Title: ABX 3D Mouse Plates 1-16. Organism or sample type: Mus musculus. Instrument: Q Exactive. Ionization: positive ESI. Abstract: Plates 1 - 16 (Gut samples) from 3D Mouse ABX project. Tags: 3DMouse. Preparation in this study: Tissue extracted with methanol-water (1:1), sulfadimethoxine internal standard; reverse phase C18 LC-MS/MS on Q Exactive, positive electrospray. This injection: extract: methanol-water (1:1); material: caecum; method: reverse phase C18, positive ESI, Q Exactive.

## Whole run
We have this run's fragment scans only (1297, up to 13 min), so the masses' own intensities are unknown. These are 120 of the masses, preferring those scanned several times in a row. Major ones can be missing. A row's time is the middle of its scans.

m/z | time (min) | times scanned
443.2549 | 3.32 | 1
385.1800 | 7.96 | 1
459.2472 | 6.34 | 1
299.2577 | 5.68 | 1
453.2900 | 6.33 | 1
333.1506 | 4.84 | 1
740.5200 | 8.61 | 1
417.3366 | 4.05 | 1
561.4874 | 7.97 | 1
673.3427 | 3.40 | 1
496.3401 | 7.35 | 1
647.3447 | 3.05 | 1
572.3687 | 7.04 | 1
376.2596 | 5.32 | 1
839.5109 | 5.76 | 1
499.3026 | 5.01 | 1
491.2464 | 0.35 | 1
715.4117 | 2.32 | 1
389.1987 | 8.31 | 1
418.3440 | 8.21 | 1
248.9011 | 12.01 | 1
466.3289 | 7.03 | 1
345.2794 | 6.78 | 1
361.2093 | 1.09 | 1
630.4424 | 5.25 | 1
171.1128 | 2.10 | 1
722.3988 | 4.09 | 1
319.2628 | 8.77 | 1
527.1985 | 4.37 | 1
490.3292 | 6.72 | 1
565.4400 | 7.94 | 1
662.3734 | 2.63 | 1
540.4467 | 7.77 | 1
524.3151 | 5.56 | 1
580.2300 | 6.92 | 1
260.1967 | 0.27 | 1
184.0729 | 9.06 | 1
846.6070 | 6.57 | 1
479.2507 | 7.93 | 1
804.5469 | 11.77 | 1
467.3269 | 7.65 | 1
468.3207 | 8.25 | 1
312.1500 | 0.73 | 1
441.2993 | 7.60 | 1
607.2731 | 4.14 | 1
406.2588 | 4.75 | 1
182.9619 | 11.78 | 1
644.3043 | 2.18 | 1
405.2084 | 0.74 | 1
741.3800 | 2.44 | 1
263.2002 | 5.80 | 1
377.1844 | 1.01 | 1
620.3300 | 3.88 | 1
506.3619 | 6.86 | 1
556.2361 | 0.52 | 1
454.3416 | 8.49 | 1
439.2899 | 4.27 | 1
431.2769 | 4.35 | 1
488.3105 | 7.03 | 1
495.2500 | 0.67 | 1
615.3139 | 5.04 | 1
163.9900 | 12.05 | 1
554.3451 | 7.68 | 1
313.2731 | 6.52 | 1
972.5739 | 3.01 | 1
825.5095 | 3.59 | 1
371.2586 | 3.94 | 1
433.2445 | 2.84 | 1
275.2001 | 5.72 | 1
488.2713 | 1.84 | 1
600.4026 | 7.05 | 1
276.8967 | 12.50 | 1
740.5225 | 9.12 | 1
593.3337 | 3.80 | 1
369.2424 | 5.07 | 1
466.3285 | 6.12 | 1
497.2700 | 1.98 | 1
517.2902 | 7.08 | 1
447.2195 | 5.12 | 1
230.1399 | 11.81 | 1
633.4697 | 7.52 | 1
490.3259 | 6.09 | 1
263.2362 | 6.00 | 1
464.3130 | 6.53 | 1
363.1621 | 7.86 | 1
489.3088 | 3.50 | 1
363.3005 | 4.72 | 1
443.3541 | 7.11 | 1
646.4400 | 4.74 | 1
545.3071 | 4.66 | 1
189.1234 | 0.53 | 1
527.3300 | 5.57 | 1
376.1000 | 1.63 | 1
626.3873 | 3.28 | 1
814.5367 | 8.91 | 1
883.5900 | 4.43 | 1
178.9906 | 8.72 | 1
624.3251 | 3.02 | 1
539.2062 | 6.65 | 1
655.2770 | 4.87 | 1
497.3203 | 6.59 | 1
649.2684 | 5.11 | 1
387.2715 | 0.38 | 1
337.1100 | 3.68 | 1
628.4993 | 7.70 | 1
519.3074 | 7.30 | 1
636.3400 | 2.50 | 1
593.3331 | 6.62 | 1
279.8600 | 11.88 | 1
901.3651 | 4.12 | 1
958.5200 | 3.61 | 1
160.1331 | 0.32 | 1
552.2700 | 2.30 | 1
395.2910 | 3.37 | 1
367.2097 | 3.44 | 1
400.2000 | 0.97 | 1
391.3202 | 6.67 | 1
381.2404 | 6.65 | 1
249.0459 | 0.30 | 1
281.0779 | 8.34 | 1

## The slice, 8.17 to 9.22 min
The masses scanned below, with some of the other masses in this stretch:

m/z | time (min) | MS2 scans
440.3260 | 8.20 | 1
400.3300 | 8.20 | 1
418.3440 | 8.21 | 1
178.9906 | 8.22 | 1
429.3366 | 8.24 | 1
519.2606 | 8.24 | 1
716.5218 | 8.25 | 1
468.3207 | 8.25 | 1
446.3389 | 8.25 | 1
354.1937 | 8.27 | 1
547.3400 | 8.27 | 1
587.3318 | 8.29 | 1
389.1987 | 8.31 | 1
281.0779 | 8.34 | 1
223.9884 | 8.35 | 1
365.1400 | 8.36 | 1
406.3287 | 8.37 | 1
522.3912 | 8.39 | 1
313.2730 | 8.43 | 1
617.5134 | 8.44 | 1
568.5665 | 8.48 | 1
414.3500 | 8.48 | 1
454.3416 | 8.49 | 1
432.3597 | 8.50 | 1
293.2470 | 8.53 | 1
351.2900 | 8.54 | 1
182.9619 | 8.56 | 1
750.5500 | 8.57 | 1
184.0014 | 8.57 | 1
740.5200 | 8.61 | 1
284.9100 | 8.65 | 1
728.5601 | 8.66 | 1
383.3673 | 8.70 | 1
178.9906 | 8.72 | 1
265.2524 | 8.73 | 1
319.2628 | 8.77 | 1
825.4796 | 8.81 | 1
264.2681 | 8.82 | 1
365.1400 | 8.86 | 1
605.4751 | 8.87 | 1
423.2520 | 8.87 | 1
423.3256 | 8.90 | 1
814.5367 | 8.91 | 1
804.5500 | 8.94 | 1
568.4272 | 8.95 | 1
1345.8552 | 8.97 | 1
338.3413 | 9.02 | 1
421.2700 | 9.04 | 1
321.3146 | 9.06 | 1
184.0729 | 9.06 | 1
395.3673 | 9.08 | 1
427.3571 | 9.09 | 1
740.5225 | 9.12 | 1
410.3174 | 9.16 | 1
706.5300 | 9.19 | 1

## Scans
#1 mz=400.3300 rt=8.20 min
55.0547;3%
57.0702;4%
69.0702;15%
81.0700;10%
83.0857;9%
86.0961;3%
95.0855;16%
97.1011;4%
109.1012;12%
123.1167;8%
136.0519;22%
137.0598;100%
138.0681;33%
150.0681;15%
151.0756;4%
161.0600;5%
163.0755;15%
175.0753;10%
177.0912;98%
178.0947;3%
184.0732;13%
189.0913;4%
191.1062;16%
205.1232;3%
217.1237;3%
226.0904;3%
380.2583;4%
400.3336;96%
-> Fragments with one fitting formula: 123.1167 C9H15+, 109.1012 C8H13+, 95.0855 C7H11+, 83.0857 C6H11+, 81.0700 C6H9+, 69.0702 C5H9+.

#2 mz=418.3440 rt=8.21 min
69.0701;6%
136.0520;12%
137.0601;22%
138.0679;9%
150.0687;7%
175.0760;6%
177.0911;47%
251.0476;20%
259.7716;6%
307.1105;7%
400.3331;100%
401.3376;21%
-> Ranked ion formulas (unconfirmed): C23H49NO3P+, score 0.21; C25H44N3O2+, score 0.08. Neutral losses: H2O to 400.3331. Fragments with one fitting formula: 137.0601 C8H9O2+, 69.0701 C5H9+.

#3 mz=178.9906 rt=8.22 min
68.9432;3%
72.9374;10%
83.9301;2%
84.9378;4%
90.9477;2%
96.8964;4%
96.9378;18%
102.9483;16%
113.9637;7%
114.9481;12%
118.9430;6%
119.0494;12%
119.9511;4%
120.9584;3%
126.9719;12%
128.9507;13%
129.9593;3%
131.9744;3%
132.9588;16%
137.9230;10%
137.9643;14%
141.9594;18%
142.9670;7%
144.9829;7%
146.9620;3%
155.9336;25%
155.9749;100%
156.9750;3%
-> Likely inorganic or metal-containing ion.

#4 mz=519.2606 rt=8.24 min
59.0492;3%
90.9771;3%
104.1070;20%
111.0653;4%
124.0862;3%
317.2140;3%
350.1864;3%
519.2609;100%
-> Fragments with one fitting formula: 104.1070 C5H14NO+, 59.0492 C3H7O+.

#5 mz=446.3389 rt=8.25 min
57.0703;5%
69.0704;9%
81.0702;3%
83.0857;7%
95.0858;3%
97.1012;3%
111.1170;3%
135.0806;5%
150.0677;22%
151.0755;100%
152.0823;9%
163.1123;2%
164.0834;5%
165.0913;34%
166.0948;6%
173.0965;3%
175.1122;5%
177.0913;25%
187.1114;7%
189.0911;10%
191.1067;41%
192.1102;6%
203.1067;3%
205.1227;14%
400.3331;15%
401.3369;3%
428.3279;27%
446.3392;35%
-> Ranked ion formulas (unconfirmed): C24H49NO4P+, score 0.51; C26H44N3O3+, score 0.47. If right, neutral C24H48NO4P, [M+H]+. Under C24H49NO4P+: assigned product ions: 428.3279 C24H47NO3P+, 187.1114 C13H15O+, 175.1122 C12H15O+, 135.0806 C9H11O+, 83.0857 C6H11+, 69.0704 C5H9+, 57.0703 C4H9+. Neutral losses: H2O to 428.3279, CH2O2 to 400.3331.

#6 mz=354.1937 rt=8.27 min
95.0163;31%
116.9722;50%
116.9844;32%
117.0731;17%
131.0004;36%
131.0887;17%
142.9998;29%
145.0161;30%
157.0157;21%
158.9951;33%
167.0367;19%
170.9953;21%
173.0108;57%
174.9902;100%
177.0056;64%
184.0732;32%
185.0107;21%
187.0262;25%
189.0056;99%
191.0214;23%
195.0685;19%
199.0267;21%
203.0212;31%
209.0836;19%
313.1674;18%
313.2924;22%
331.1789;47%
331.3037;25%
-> Not annotated.

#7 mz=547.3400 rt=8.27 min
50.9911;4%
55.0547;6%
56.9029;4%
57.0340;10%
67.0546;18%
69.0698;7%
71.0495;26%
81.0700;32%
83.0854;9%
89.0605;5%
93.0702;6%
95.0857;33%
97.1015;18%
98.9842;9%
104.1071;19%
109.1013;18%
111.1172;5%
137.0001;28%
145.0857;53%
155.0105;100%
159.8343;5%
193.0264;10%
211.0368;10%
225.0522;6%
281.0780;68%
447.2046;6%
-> Ion C28H52O8P+, likely [M+H]+ of C28H51O8P; structure open. Likely class: Glycerophospholipids.
Peak formulas, by exact mass: 55.0547: C4H7+ | 57.0340: C3H5O+ | 67.0546: C5H7+ | 69.0698: C5H9+ | 71.0495: C4H7O+ | 81.0700: C6H9+ | 83.0854: C6H11+ | 93.0702: C7H9+ | 95.0857: C7H11+ | 97.1015: C7H13+ | 98.9842: H4O4P+ | 109.1013: C8H13+ | 111.1172: C8H15+ | 137.0001: C3H6O4P+ | 145.0857: C7H13O3+ | 155.0105: C3H8O5P+ | 193.0264: C6H10O5P+ | 211.0368: C6H12O6P+ | 225.0522: C7H14O6P+ | 281.0780: C10H18O7P+

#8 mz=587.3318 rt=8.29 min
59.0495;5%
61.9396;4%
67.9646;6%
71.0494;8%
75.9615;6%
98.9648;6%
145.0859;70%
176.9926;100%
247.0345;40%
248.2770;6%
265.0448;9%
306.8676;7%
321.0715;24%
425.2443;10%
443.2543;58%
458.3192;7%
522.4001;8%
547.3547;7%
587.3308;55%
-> Ion formula probably C28H53NaO9P+.
Peak formulas, by exact mass: 59.0495: C3H7O+ | 71.0494: C4H7O+ | 145.0859: C7H13O3+ | 176.9926: C3H7NaO5P+ | 247.0345: C7H13NaO6P+ | 265.0448: C7H15NaO7P+ | 321.0715: C10H19NaO8P+ | 425.2443: C21H39NaO5P+ (loss of C7H14O4) | 443.2543: C21H41NaO6P+ (loss of C7H12O3) | 587.3308: C28H53NaO9P+ precursor

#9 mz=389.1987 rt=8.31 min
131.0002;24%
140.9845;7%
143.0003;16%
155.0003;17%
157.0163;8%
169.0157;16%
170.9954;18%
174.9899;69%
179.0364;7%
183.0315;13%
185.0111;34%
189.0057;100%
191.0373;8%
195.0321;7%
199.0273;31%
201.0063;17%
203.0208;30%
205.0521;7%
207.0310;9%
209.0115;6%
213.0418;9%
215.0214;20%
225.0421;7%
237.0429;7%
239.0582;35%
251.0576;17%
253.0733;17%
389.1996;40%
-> Likely metal adduct ion.

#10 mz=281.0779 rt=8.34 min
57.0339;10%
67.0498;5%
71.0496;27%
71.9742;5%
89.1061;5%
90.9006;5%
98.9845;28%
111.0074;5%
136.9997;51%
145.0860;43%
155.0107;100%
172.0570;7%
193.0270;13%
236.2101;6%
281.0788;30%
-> Ranked ion formulas (unconfirmed): C10H18O7P+, score 0.58; C15H14NaO4+, score 0.20. If right, neutral C10H17O7P, [M+H]+. Under C10H18O7P+: fragments: 193.0270 C6H10O5P+, 155.0107 C3H8O5P+, 145.0860 C7H13O3+, 136.9997 C3H6O4P+, 111.0074 C5H3O3+, 98.9845 H4O4P+, 71.0496 C4H7O+, 57.0339 C3H5O+.

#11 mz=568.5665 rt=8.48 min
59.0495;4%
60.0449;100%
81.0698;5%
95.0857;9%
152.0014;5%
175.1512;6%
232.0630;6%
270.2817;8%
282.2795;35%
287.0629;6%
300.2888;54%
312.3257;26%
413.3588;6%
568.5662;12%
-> Ion formula probably C36H74NO3+.
Peak formulas, by exact mass: 59.0495: C3H7O+ | 60.0449: C2H6NO+ | 81.0698: C6H9+ | 95.0857: C7H11+ | 282.2795: C18H36NO+ | 300.2888: C18H38NO2+ | 312.3257: C20H42NO+ | 568.5662: C36H74NO3+ precursor

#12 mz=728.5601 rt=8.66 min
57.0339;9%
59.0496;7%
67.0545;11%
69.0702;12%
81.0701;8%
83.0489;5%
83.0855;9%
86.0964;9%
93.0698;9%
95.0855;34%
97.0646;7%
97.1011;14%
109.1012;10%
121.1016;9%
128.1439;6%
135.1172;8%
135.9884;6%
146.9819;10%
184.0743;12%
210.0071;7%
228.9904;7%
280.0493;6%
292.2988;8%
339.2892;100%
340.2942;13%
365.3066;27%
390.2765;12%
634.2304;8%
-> Ion formula probably C41H79NO7P+.
Peak formulas, by exact mass: 57.0339: C3H5O+ | 59.0496: C3H7O+ | 67.0545: C5H7+ | 69.0702: C5H9+ | 81.0701: C6H9+ | 83.0489: C5H7O+ | 83.0855: C6H11+ | 86.0964: C5H12N+ | 93.0698: C7H9+ | 95.0855: C7H11+ | 97.0646: C6H9O+ | 97.1011: C7H13+ | 109.1012: C8H13+ | 121.1016: C9H13+ | 128.1439: C8H18N+ | 135.1172: C10H15+ | 184.0743: C5H15NO4P+ | 228.9904: C8H6O6P+ | 339.2892: C21H39O3+ | 365.3066: C23H41O3+ | 390.2765: C20H41NO4P+

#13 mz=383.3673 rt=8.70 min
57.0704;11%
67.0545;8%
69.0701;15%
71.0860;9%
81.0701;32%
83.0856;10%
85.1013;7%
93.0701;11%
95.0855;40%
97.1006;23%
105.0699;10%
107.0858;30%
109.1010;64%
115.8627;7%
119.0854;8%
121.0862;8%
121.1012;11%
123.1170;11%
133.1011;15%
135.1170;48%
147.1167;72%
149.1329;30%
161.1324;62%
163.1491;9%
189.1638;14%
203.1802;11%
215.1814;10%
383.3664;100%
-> Composition C28H47+; not identified further. Likely class: Steroids and steroid derivatives.
Peak formulas, by exact mass: 57.0704: C4H9+ | 67.0545: C5H7+ | 69.0701: C5H9+ | 71.0860: C5H11+ | 81.0701: C6H9+ | 83.0856: C6H11+ | 85.1013: C6H13+ | 93.0701: C7H9+ | 95.0855: C7H11+ | 97.1006: C7H13+ | 105.0699: C8H9+ | 107.0858: C8H11+ | 109.1010: C8H13+ | 119.0854: C9H11+ | 121.1012: C9H13+ | 123.1170: C9H15+ | 133.1011: C10H13+ | 135.1170: C10H15+ | 147.1167: C11H15+ | 149.1329: C11H17+ | 161.1324: C12H17+ | 163.1491: C12H19+ | 189.1638: C14H21+ (loss of C14H26) | 203.1802: C15H23+ (loss of C13H24) | 383.3664: C28H47+ precursor
Ranked candidates: Campesterol, CC(C)C(C)CCC(C)C1CCC2C3CC=C4CC(O)CCC4(C)C3CCC12C as [M+H-H2O]+, p=26% | 6alpha-hydroxycampestanol, CC(C)C(C)CCC(C)C1CCC2C3CC(O)C4CC(O)CCC4(C)C3CCC12C as [M+H-2H2O]+, p=4% | not listed, p=70%

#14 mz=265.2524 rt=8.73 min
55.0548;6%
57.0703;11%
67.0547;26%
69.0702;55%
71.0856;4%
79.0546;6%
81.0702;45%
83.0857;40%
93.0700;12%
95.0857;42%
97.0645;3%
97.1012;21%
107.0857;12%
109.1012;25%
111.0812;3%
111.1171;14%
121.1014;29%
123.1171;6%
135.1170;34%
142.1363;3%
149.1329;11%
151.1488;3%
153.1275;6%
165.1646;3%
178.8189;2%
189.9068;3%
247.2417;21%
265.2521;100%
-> C18H34O2, seen as [M+H-H2O]+: FA 18:1.
Peak formulas, by exact mass: 55.0548: C4H7+ | 57.0703: C4H9+ | 67.0547: C5H7+ (loss of C13H26O) | 69.0702: C5H9+ (loss of C13H24O) | 71.0856: C5H11+ (loss of C13H22O) | 79.0546: C6H7+ (loss of C12H26O) | 81.0702: C6H9+ (loss of C12H24O) | 83.0857: C6H11+ (loss of C12H22O) | 93.0700: C7H9+ (loss of C11H24O) | 95.0857: C7H11+ (loss of C11H22O) | 97.0645: C6H9O+ (loss of C12H24) | 97.1012: C7H13+ (loss of C11H20O) | 107.0857: C8H11+ (loss of C10H22O) | 109.1012: C8H13+ (loss of C10H20O) | 111.0812: C7H11O+ (loss of C11H22) | 111.1171: C8H15+ (loss of C10H18O) | 121.1014: C9H13+ (loss of C9H20O) | 123.1171: C9H15+ (loss of C9H18O) | 135.1170: C10H15+ (loss of C8H18O) | 149.1329: C11H17+ (loss of C7H16O) | 151.1488: C11H19+ (loss of C7H14O) | 153.1275: C10H17O+ (loss of C8H16) | 165.1646: C12H21+ (loss of C6H12O) | 247.2417: C18H31+ (loss of H2O) | 265.2521: C18H33O+ precursor

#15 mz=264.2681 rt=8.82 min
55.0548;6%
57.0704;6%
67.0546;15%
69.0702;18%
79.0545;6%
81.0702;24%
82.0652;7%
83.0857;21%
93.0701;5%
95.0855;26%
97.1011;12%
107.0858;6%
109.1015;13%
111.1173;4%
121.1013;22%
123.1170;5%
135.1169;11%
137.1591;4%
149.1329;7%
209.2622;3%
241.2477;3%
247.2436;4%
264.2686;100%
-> Composition C18H34N+; not identified further.
Peak formulas, by exact mass: 55.0548: C4H7+ | 57.0704: C4H9+ | 67.0546: C5H7+ (loss of C13H27N) | 69.0702: C5H9+ (loss of C13H25N) | 79.0545: C6H7+ (loss of C12H27N) | 81.0702: C6H9+ (loss of C12H25N) | 82.0652: C5H8N+ (loss of C13H26) | 83.0857: C6H11+ (loss of C12H23N) | 93.0701: C7H9+ (loss of C11H25N) | 95.0855: C7H11+ (loss of C11H23N) | 97.1011: C7H13+ (loss of C11H21N) | 107.0858: C8H11+ (loss of C10H23N) | 109.1015: C8H13+ (loss of C10H21N) | 111.1173: C8H15+ (loss of C10H19N) | 121.1013: C9H13+ (loss of C9H21N) | 123.1170: C9H15+ (loss of C9H19N) | 135.1169: C10H15+ (loss of C8H19N) | 149.1329: C11H17+ (loss of C7H17N) | 264.2686: C18H34N+ precursor

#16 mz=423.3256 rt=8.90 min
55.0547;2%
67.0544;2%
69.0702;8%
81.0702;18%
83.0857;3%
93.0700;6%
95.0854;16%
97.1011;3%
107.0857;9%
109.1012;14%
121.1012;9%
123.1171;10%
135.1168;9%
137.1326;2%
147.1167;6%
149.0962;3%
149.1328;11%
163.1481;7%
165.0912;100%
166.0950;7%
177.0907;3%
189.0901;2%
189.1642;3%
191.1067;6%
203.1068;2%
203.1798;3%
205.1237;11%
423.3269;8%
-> Composition C29H43O2+; not identified further. Likely class: Prenol lipids.
Peak formulas, by exact mass: 69.0702: C5H9+ | 81.0702: C6H9+ | 93.0700: C7H9+ | 95.0854: C7H11+ | 107.0857: C8H11+ | 109.1012: C8H13+ | 121.1012: C9H13+ | 123.1171: C9H15+ | 135.1168: C10H15+ | 147.1167: C11H15+ | 149.1328: C11H17+ | 163.1481: C12H19+ | 165.0912: C10H13O2+ | 191.1067: C12H15O2+ | 423.3269: C29H43O2+ precursor

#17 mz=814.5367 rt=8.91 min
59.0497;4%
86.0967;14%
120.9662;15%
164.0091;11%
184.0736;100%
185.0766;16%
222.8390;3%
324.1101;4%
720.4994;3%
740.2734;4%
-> Level 4: C47H77NO8P+.
Peak formulas, by exact mass: 86.0967: C5H12N+ | 184.0736: C5H15NO4P+

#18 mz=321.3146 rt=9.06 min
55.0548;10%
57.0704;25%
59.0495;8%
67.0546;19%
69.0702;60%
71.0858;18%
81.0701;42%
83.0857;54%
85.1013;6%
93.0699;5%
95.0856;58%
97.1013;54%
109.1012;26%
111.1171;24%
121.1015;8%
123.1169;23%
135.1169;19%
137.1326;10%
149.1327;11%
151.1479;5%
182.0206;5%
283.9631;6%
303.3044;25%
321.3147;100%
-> Composition C22H41O+; not identified further. Likely class: Fatty Acyls.
Peak formulas, by exact mass: 55.0548: C4H7+ | 57.0704: C4H9+ | 59.0495: C3H7O+ | 67.0546: C5H7+ | 69.0702: C5H9+ | 71.0858: C5H11+ | 81.0701: C6H9+ | 83.0857: C6H11+ | 85.1013: C6H13+ | 93.0699: C7H9+ | 95.0856: C7H11+ | 97.1013: C7H13+ | 109.1012: C8H13+ | 111.1171: C8H15+ | 121.1015: C9H13+ | 123.1169: C9H15+ (loss of C13H26O) | 135.1169: C10H15+ (loss of C12H26O) | 137.1326: C10H17+ (loss of C12H24O) | 149.1327: C11H17+ (loss of C11H24O) | 151.1479: C11H19+ (loss of C11H22O) | 303.3044: C22H39+ (loss of H2O) | 321.3147: C22H41O+ precursor

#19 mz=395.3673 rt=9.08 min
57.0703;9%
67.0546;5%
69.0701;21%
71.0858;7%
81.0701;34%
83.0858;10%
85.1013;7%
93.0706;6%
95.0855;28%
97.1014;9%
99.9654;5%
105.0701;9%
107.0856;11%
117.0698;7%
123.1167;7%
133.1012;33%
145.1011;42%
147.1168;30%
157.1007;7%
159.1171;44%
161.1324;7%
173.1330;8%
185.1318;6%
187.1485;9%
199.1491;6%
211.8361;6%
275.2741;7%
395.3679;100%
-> Composition C29H47+; not identified further. Likely class: Steroids and steroid derivatives.
Peak formulas, by exact mass: 57.0703: C4H9+ | 67.0546: C5H7+ | 69.0701: C5H9+ | 71.0858: C5H11+ | 81.0701: C6H9+ | 83.0858: C6H11+ | 85.1013: C6H13+ | 93.0706: C7H9+ | 95.0855: C7H11+ | 97.1014: C7H13+ | 105.0701: C8H9+ | 107.0856: C8H11+ | 117.0698: C9H9+ | 123.1167: C9H15+ | 133.1012: C10H13+ | 145.1011: C11H13+ | 147.1168: C11H15+ | 157.1007: C12H13+ | 159.1171: C12H15+ | 161.1324: C12H17+ | 173.1330: C13H17+ | 185.1318: C14H17+ | 187.1485: C14H19+ | 199.1491: C15H19+ (loss of C14H28) | 275.2741: C20H35+ (loss of C9H12) | 395.3679: C29H47+ precursor

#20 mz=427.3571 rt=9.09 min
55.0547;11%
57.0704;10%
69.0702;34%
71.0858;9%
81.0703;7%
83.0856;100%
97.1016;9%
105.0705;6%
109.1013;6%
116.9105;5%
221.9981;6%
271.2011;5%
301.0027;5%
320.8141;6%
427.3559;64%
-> Composition C29H47O2+; not identified further. Likely class: Steroids and steroid derivatives.
Peak formulas, by exact mass: 55.0547: C4H7+ | 57.0704: C4H9+ | 69.0702: C5H9+ | 71.0858: C5H11+ | 81.0703: C6H9+ | 83.0856: C6H11+ | 97.1016: C7H13+ | 105.0705: C8H9+ | 109.1013: C8H13+ | 427.3559: C29H47O2+ precursor

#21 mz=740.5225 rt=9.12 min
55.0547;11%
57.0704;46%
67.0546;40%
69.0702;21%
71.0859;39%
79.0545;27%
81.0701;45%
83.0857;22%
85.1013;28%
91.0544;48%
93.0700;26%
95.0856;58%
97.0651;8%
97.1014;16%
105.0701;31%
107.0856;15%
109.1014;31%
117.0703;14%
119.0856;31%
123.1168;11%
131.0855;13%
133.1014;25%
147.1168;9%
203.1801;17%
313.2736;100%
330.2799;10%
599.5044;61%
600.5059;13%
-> Level 3: PE 36:4 | C41H74NO8P | [M+H]+.
Peak formulas, by exact mass: 55.0547: C4H7+ | 57.0704: C4H9+ | 67.0546: C5H7+ | 69.0702: C5H9+ | 71.0859: C5H11+ | 79.0545: C6H7+ | 81.0701: C6H9+ | 83.0857: C6H11+ | 85.1013: C6H13+ | 91.0544: C7H7+ | 93.0700: C7H9+ | 95.0856: C7H11+ | 97.0651: C6H9O+ | 97.1014: C7H13+ | 105.0701: C8H9+ | 107.0856: C8H11+ | 109.1014: C8H13+ | 117.0703: C9H9+ | 119.0856: C9H11+ | 123.1168: C9H15+ | 131.0855: C10H11+ | 133.1014: C10H13+ | 147.1168: C11H15+ | 203.1801: C15H23+ | 313.2736: C19H37O3+ | 330.2799: C22H36NO+ | 599.5044: C39H67O4+ (loss of C2H8NO4P)

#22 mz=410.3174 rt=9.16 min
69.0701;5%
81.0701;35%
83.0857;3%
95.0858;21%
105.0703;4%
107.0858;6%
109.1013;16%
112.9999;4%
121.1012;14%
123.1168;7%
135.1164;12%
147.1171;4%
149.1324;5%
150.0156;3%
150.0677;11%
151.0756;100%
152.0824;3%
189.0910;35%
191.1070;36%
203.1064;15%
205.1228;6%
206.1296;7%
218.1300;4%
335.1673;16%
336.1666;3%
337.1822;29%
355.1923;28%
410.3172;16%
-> Level 4: C28H42O2+.
Peak formulas, by exact mass: 69.0701: C5H9+ | 81.0701: C6H9+ | 95.0858: C7H11+ | 107.0858: C8H11+ | 109.1013: C8H13+ | 121.1012: C9H13+ | 123.1168: C9H15+ | 135.1164: C10H15+ | 147.1171: C11H15+ | 149.1324: C11H17+ | 150.0677: C9H10O2+• | 151.0756: C9H11O2+ | 189.0910: C12H13O2+ | 191.1070: C12H15O2+ | 203.1064: C13H15O2+ | 205.1228: C13H17O2+ | 410.3172: C28H42O2+ precursor

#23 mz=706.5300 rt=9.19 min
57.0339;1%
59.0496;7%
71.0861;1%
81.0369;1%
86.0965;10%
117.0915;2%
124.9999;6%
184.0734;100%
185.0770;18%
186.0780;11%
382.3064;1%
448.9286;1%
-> Fragments with one fitting formula: 86.0965 C5H12N+, 59.0496 C3H7O+.

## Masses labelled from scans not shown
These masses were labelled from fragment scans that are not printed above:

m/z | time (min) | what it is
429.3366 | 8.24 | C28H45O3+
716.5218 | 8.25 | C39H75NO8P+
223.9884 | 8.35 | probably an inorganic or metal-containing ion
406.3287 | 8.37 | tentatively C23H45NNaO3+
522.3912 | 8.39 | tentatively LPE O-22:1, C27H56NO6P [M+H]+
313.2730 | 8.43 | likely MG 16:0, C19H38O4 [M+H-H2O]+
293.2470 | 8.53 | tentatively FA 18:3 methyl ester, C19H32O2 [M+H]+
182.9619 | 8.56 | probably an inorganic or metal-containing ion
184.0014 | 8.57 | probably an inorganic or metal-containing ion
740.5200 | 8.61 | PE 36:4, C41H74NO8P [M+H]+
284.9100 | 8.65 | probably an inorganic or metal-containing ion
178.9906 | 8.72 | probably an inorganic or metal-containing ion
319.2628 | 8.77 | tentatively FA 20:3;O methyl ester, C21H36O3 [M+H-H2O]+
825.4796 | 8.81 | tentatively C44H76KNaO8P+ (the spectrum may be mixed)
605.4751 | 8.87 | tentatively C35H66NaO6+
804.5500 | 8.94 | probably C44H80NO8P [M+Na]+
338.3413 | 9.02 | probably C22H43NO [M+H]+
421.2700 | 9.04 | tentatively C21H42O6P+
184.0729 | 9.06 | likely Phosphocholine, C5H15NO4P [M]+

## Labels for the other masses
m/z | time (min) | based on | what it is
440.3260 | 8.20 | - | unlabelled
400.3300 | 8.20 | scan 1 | unlabelled
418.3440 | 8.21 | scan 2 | unlabelled
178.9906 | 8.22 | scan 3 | probably an inorganic or metal-containing ion
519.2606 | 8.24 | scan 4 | unlabelled
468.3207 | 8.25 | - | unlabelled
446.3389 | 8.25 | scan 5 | unlabelled
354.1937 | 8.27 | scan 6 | unlabelled
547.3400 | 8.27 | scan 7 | probably C28H51O8P [M+H]+
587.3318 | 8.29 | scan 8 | tentatively C28H53NaO9P+
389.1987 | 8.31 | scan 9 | probably a metal adduct ion
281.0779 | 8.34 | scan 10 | unlabelled
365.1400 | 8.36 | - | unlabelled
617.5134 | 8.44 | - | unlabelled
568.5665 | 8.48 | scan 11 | tentatively C36H74NO3+
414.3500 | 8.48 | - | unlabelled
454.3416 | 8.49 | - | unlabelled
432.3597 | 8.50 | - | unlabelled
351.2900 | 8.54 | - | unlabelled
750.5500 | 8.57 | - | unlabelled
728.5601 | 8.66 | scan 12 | tentatively C41H79NO7P+
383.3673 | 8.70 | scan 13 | C28H47+
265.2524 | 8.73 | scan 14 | putatively FA 18:1, C18H34O2 [M+H-H2O]+
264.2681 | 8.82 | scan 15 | C18H34N+
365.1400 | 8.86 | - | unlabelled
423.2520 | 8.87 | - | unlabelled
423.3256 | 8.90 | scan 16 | C29H43O2+
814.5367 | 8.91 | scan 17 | C47H77NO8P+
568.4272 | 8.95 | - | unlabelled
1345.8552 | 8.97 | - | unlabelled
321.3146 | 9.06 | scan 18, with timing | probably [M+H-NH3]+ of the molecule that gives 338.3413 (C22H43NO)
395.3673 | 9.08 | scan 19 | C29H47+
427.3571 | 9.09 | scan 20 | C29H47O2+
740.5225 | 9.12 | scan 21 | PE 36:4, C41H74NO8P [M+H]+
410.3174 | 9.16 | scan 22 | C28H42O2+
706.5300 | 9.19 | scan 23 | unlabelled

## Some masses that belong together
- At 9.02 min, 2 masses probably come from one molecule, C22H43NO: 338.3413 [M+H]+ and 321.3146 [M+H-NH3]+.